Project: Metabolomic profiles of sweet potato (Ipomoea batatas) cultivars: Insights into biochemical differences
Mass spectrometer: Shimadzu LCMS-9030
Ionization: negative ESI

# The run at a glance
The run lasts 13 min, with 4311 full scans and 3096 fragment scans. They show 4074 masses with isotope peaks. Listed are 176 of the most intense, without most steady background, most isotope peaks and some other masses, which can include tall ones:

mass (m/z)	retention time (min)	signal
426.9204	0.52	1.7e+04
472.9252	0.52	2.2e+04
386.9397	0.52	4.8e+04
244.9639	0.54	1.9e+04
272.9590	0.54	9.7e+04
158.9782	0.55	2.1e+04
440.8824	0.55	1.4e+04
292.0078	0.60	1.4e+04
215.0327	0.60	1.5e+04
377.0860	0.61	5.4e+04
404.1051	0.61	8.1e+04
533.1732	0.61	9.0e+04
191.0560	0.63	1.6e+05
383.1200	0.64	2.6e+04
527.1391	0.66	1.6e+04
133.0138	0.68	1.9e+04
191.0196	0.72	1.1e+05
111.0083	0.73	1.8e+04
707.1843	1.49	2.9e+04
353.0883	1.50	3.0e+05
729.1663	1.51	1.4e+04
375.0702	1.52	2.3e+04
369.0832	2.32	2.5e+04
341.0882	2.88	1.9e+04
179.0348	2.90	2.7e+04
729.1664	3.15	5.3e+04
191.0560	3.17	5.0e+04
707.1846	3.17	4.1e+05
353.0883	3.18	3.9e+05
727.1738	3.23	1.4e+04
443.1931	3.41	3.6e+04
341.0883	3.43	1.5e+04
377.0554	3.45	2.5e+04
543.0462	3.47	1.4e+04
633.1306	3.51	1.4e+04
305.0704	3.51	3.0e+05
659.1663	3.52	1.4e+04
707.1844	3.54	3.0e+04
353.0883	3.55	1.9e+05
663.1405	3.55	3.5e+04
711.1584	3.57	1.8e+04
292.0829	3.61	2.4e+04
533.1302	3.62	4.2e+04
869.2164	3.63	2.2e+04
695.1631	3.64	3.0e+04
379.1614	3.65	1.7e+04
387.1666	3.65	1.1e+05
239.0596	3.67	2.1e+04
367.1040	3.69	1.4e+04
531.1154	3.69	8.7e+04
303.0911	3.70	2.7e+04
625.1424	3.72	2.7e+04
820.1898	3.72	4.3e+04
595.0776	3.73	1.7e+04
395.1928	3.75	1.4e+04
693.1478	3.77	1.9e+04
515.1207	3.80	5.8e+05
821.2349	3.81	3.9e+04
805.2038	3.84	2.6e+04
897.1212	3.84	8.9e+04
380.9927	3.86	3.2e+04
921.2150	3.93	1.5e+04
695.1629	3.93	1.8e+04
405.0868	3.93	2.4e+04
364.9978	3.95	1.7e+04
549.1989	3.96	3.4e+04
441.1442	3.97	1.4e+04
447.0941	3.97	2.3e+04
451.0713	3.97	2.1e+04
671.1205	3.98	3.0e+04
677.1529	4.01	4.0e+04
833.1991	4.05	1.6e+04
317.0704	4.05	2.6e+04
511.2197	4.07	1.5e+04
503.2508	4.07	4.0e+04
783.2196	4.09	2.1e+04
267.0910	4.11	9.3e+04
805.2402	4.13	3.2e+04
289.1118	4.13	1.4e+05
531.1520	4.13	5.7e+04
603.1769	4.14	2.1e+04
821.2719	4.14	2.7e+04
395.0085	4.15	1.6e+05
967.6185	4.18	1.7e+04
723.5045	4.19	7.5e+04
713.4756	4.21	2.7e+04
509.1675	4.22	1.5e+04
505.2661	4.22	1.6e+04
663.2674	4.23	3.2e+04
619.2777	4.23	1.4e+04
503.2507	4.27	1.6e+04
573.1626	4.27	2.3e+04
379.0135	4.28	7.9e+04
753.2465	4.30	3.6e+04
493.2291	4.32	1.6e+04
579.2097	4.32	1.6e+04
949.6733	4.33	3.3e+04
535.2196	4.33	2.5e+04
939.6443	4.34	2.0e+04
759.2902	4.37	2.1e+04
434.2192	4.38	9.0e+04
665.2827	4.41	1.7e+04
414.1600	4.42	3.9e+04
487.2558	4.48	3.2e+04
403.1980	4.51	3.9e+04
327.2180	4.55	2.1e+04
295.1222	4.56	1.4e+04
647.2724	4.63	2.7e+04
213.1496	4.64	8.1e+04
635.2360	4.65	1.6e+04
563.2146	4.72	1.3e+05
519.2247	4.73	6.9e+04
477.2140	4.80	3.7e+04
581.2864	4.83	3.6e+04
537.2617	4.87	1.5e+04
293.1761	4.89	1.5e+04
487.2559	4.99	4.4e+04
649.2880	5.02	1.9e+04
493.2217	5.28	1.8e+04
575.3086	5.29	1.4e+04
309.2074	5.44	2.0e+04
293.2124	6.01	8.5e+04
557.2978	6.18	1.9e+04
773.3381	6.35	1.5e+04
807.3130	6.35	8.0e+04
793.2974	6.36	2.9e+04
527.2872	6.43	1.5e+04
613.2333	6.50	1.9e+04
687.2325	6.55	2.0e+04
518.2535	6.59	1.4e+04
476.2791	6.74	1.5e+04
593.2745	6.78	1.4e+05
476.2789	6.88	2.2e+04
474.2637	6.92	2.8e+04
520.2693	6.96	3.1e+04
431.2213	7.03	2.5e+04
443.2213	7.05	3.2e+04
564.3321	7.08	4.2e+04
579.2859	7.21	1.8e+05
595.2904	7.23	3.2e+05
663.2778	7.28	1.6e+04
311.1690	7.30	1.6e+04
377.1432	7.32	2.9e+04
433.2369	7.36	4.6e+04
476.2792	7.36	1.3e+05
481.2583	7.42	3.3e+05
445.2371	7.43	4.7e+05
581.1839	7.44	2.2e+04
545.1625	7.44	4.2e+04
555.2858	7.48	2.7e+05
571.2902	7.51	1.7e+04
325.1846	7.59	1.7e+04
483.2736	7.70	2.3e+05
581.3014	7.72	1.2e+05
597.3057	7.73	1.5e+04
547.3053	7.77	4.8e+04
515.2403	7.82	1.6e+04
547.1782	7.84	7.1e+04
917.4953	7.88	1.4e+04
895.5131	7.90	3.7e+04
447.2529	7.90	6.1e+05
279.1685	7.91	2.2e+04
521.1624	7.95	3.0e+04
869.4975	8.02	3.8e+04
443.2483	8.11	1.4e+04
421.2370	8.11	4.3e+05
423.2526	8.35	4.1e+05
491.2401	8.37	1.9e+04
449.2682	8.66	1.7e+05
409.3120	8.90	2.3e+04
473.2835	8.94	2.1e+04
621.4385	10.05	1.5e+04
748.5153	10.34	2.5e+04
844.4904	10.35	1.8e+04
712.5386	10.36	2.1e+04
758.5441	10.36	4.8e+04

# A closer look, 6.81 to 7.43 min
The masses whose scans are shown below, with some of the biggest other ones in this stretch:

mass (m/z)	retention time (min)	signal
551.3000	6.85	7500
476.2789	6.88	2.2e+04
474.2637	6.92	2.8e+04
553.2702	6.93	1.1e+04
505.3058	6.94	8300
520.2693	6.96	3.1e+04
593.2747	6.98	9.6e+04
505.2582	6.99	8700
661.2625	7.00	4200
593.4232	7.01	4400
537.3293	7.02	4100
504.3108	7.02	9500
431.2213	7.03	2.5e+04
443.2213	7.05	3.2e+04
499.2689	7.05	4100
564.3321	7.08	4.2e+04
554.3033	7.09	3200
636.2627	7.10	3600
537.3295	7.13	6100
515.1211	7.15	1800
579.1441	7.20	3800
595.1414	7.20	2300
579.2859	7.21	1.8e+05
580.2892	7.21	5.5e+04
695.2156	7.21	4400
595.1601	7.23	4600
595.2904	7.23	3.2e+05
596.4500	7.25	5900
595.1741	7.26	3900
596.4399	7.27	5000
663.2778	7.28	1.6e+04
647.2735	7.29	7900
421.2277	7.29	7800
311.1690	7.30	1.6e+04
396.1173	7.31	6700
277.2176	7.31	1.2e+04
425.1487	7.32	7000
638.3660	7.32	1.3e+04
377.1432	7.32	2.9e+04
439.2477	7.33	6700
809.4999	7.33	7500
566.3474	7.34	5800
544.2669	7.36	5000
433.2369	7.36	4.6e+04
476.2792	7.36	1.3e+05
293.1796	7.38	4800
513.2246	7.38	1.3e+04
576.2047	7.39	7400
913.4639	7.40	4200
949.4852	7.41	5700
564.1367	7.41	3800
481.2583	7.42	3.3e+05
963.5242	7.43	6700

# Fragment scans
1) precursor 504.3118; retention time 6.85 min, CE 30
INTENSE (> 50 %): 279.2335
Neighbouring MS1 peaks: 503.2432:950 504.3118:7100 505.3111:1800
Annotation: Best ion formula, uncertain: C25H47NO7P-. This ion alone may not settle the call.
Peaks:
279.2335 = C18H31O2-

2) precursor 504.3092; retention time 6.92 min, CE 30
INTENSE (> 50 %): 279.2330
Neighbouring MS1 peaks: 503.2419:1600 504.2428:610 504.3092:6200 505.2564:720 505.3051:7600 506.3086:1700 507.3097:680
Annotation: The ion is C25H47NO7P-. This ion alone may not settle the call.
Peaks:
279.2330 = C18H31O2-

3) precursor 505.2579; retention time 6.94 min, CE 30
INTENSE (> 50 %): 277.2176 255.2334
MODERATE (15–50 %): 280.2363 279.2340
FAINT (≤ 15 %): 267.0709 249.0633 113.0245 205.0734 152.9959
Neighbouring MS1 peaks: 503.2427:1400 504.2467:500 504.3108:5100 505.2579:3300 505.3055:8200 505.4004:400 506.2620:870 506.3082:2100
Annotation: A weak lead: LPG 18:3, C24H43O9P, [M-H]-. The spectrum may be mixed.
Peaks:
279.2340 = C18H31O2-
277.2176 = C18H29O2-
255.2334 = C16H31O2-
152.9959 = C3H6O5P-
113.0245 = C5H5O3-

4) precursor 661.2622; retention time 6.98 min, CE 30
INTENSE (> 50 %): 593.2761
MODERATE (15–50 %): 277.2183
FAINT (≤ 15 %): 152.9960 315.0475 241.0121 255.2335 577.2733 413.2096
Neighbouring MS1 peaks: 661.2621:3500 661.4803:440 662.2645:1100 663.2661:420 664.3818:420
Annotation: Best ion formula, uncertain: C28H47NaO14P-. This ion alone may not settle the call.

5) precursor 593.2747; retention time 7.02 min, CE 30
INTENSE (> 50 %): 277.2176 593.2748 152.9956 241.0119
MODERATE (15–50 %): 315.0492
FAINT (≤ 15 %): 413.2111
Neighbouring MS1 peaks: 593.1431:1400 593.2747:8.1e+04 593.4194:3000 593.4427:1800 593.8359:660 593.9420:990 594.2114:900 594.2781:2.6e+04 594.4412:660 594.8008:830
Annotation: lysophosphatidylinositol; LPI 18:3; C27H47O12P; [M-H]-. Double-bond position and branching are not determined.
Peaks:
593.2748 = precursor
413.2111 = C21H34O6P-
315.0492 = C9H16O10P-
277.2176 = C18H29O2-
241.0119 = C6H10O8P-
152.9956 = C3H6O5P-

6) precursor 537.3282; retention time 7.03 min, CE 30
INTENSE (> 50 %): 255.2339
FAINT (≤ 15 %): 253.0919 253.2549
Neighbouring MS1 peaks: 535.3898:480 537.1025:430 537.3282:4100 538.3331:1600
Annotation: Best ion formula, uncertain: C26H49O11-.

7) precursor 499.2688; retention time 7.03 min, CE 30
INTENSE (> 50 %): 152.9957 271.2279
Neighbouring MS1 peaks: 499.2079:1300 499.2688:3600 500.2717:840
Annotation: Tentatively CCCCCCCCCCCCCCCC(=O)OCC(COP(=O)(O)OCC(O)CO)OO or a related isomer (C22H45O10P, [M-H]-).
Peaks:
271.2279 = C16H31O3-
152.9957 = C3H6O5P-

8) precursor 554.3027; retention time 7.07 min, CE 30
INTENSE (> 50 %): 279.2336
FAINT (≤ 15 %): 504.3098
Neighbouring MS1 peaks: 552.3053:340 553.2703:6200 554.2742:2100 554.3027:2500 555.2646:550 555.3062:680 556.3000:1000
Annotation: A weak lead: LPC 18:2, C26H50NO7P, [M+Cl]-. This scan alone may not settle the call.
Peaks:
279.2336 = C18H31O2-

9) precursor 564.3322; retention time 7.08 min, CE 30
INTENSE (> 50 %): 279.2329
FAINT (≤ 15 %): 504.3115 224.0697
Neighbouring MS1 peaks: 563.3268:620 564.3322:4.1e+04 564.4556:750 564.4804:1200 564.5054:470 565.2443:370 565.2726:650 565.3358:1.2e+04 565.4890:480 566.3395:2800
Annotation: Elutes with scan 8, and together they fit one molecule, C26H50NO7P, as [M+Cl]- there and [M+HCOO]- here. Level 3: LPC 18:2 | C26H50NO7P | [M+HCOO]-. Double-bond position and branching are not determined.
Peaks:
279.2329 = C18H31O2-
224.0697 = C7H15NO5P-

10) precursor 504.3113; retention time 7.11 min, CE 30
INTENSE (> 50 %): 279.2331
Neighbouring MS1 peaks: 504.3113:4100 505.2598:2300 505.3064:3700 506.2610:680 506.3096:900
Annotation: C25H47NO7P-; most likely C25H48NO7P as [M-H]-. No structure assigned. Class: Glycerophospholipids.
Peaks:
279.2331 = C18H31O2-
Structure candidates for C25H48NO7P [M-H]-, most likely first:
CCCCCC=CCC=CCCCCCCCC(=O)OC(CO)COP(=O)(O)OCCN(C)C (15%)
CCCCCC=CCC=CCCCCCCCC(=O)OCC(O)COP(=O)(O)OCCN(C)C (in silico) (14%)
something else (71%)

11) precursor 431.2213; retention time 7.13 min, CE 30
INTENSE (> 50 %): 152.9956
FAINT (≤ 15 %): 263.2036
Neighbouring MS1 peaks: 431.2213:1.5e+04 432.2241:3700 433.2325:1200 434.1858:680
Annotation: C21H36O7P-; most likely C21H37O7P as [M-H]-. No structure assigned. Class: Glycerophospholipids.
Peaks:
152.9956 = C3H6O5P-

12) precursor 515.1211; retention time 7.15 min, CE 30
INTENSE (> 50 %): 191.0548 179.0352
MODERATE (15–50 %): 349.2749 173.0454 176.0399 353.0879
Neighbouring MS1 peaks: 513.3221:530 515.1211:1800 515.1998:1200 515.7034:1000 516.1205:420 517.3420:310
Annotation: The ion is C25H23O12-. This scan alone may not settle the call.

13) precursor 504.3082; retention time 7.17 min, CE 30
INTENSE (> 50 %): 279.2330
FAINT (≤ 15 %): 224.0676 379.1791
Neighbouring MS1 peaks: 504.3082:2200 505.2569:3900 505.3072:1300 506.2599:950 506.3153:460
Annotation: Best ion formula, uncertain: C27H42N3O6-.
Peaks:
279.2330 = C18H31O2-
224.0676 = C9H10N3O4-

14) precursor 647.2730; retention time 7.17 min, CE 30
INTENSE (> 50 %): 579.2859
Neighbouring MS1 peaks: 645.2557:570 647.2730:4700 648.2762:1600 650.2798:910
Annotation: A weak lead: SQMG 18:2, C27H48O11S, [M-H+HCOONa]-. This ion alone may not settle the call.
Peaks:
579.2859 = C27H47O11S- (CHNaO2 lost)

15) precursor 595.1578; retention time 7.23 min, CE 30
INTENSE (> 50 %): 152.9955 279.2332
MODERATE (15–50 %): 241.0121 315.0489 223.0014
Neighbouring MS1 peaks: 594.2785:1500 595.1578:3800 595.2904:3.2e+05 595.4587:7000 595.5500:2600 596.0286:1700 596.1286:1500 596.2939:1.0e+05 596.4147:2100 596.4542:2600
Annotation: Ranked ion formulas (unconfirmed): C27H32O13P- 0.38. The spectrum may be mixed.

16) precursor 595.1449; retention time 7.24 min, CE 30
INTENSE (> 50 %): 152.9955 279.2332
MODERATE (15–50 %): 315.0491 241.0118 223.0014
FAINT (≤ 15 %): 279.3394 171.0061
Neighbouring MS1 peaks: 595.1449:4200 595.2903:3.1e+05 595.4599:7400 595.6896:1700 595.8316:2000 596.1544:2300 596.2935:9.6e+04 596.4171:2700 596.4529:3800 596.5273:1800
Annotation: Ranked ion formulas (unconfirmed): C23H32O16P- 0.89; C24H32ClO15- 0.10. If right, neutral C23H33O16P, [M-H]-. Assuming C23H32O16P-: fragments: 315.0491 C9H16O10P-, 241.0118 C6H10O8P-, 223.0014 C6H8O7P-, 171.0061 C3H8O6P-, 152.9955 C3H6O5P-. The spectrum may be mixed.

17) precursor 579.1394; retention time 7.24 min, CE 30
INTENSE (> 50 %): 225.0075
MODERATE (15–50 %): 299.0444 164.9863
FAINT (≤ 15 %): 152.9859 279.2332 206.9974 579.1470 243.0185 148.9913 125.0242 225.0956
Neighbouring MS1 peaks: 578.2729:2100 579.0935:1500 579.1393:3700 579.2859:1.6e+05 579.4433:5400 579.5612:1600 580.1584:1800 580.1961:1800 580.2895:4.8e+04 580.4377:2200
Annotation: Fragments with one fitting formula: 125.0242 C6H5O3-. Ranked ion formulas (unconfirmed): C23H31O15S- 0.10. The spectrum may be mixed.

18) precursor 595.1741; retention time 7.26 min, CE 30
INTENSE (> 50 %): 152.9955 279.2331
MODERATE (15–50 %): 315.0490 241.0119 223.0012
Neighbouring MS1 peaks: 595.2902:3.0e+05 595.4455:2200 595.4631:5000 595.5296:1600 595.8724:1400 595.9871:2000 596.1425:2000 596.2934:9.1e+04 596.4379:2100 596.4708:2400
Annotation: Ranked ion formulas (unconfirmed): C31H32O10P- 0.35. The spectrum may be mixed.

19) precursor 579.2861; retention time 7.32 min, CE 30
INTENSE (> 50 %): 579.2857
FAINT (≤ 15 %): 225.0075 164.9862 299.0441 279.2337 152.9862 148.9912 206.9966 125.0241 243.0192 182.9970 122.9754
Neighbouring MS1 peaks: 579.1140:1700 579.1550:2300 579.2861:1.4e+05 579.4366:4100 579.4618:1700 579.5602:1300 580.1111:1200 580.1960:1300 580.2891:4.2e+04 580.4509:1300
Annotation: Probably SQMG 18:2, C27H48O11S, as [M-H]-.
Peaks:
579.2857 = precursor
299.0441 = C9H15O9S-
279.2337 = C18H31O2-
225.0075 = C6H9O7S-
206.9966 = C6H7O6S-
182.9970 = C4H7O6S-
164.9862 = C4H5O5S-
152.9862 = C3H5O5S-
148.9912 = C4H5O4S-
125.0241 = C6H5O3-
122.9754 = C2H3O4S-

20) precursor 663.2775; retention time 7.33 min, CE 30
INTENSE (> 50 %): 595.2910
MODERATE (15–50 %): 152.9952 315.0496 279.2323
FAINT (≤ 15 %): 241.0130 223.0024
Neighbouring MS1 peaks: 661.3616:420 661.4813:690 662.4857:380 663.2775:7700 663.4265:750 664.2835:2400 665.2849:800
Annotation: Probably LPI 18:2, C27H49O12P, as [M-H+HCOONa]-. This ion alone may not settle the call.
Peaks:
595.2910 = C27H48O12P- (CHNaO2 lost)
279.2323 = C18H31O2-

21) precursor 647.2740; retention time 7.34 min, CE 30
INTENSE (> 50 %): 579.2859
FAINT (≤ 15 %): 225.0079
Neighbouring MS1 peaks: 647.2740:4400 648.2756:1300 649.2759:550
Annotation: A weak lead: SQMG 18:2, C27H48O11S, [M-H+HCOONa]-. This ion alone may not settle the call.
Peaks:
579.2859 = C27H47O11S- (CHNaO2 lost)
225.0079 = C6H9O7S-

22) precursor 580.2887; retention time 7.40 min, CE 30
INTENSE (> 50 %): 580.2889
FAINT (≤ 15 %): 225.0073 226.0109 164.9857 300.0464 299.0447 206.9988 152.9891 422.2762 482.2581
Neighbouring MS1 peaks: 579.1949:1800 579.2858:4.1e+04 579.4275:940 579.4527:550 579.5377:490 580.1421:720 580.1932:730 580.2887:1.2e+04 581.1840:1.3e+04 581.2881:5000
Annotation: Probably SQMG 18:2, C27H48O11S, as [M-H]-. The selected precursor is its M+1 isotope peak.

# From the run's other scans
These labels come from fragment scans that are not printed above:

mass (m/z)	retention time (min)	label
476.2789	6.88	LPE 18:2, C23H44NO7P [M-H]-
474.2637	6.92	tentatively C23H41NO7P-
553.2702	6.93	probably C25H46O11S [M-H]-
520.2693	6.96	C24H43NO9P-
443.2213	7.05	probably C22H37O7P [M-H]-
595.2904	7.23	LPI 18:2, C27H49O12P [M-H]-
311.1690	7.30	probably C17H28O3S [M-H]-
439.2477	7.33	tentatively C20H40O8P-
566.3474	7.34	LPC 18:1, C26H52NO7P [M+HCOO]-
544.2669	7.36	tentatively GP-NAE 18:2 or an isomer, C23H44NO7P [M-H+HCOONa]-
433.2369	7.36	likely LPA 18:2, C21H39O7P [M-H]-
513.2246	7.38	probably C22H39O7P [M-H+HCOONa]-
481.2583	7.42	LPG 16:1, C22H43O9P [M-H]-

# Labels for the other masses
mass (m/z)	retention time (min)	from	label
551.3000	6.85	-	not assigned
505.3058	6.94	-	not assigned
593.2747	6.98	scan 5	LPI 18:3, C27H47O12P [M-H]-
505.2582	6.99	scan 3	tentatively LPG 18:3, C24H43O9P [M-H]- (the spectrum may be mixed)
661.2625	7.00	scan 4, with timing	probably [M-H+HCOONa]- of the molecule that gives 593.2747 (LPI 18:3)
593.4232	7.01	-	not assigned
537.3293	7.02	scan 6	tentatively C26H49O11-
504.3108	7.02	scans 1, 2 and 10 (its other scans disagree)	probably C25H48NO7P [M-H]-
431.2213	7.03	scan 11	probably C21H37O7P [M-H]-
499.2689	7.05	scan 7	tentatively CCCCCCCCCCCCCCCC(=O)OCC(COP(=O)(O)OCC(O)CO)OO or an isomer, C22H45O10P [M-H]-
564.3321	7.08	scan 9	LPC 18:2, C26H50NO7P [M+HCOO]-
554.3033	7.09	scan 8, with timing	probably [M+Cl]- of the molecule that gives 564.3321 (LPC 18:2)
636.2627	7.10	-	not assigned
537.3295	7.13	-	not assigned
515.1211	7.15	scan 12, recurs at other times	probably C25H23O12- (perhaps background, or a peak's tail)
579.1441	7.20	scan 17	not assigned
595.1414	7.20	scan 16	not assigned
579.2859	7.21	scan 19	likely SQMG 18:2, C27H48O11S [M-H]-
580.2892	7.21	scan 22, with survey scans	probably an isotope peak of 579.2859
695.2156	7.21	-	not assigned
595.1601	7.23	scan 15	not assigned
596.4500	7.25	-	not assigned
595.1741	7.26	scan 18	not assigned
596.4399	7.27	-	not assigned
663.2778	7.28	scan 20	likely LPI 18:2, C27H49O12P [M-H+HCOONa]-
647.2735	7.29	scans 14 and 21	tentatively SQMG 18:2, C27H48O11S [M-H+HCOONa]-
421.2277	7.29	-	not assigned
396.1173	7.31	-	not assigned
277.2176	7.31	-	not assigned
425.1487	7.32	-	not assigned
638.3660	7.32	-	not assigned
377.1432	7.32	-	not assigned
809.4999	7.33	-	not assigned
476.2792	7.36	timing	probably [M-H]- of the molecule that gives 544.2669 (tentatively GP-NAE 18:2 or an isomer)
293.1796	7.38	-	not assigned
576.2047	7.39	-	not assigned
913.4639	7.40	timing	probably [2M+Na-2H]- of the molecule that gives 513.2246 (C22H39O7P)
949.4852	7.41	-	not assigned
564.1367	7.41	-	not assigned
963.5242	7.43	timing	probably [2M-H]- of the molecule that gives 481.2583 (LPG 16:1)

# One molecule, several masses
- At 6.98 min, 2 masses probably come from one molecule, LPI 18:3 (C27H47O12P): 593.2747 [M-H]- and 661.2625 [M-H+HCOONa]-.
- At 7.08 min, 2 masses probably come from one molecule, LPC 18:2 (C26H50NO7P): 564.3321 [M+HCOO]- and 554.3033 [M+Cl]-.
- At 7.36 min, 2 masses probably come from one molecule, tentatively GP-NAE 18:2 or an isomer (C23H44NO7P): 544.2669 [M-H+HCOONa]- and 476.2792 [M-H]-.
- At 7.38 min, 2 masses probably come from one molecule, C22H39O7P: 513.2246 [M-H+HCOONa]- and 913.4639 [2M+Na-2H]-.
- At 7.42 min, 2 masses probably come from one molecule, LPG 16:1 (C22H43O9P): 481.2583 [M-H]- and 963.5242 [2M-H]-.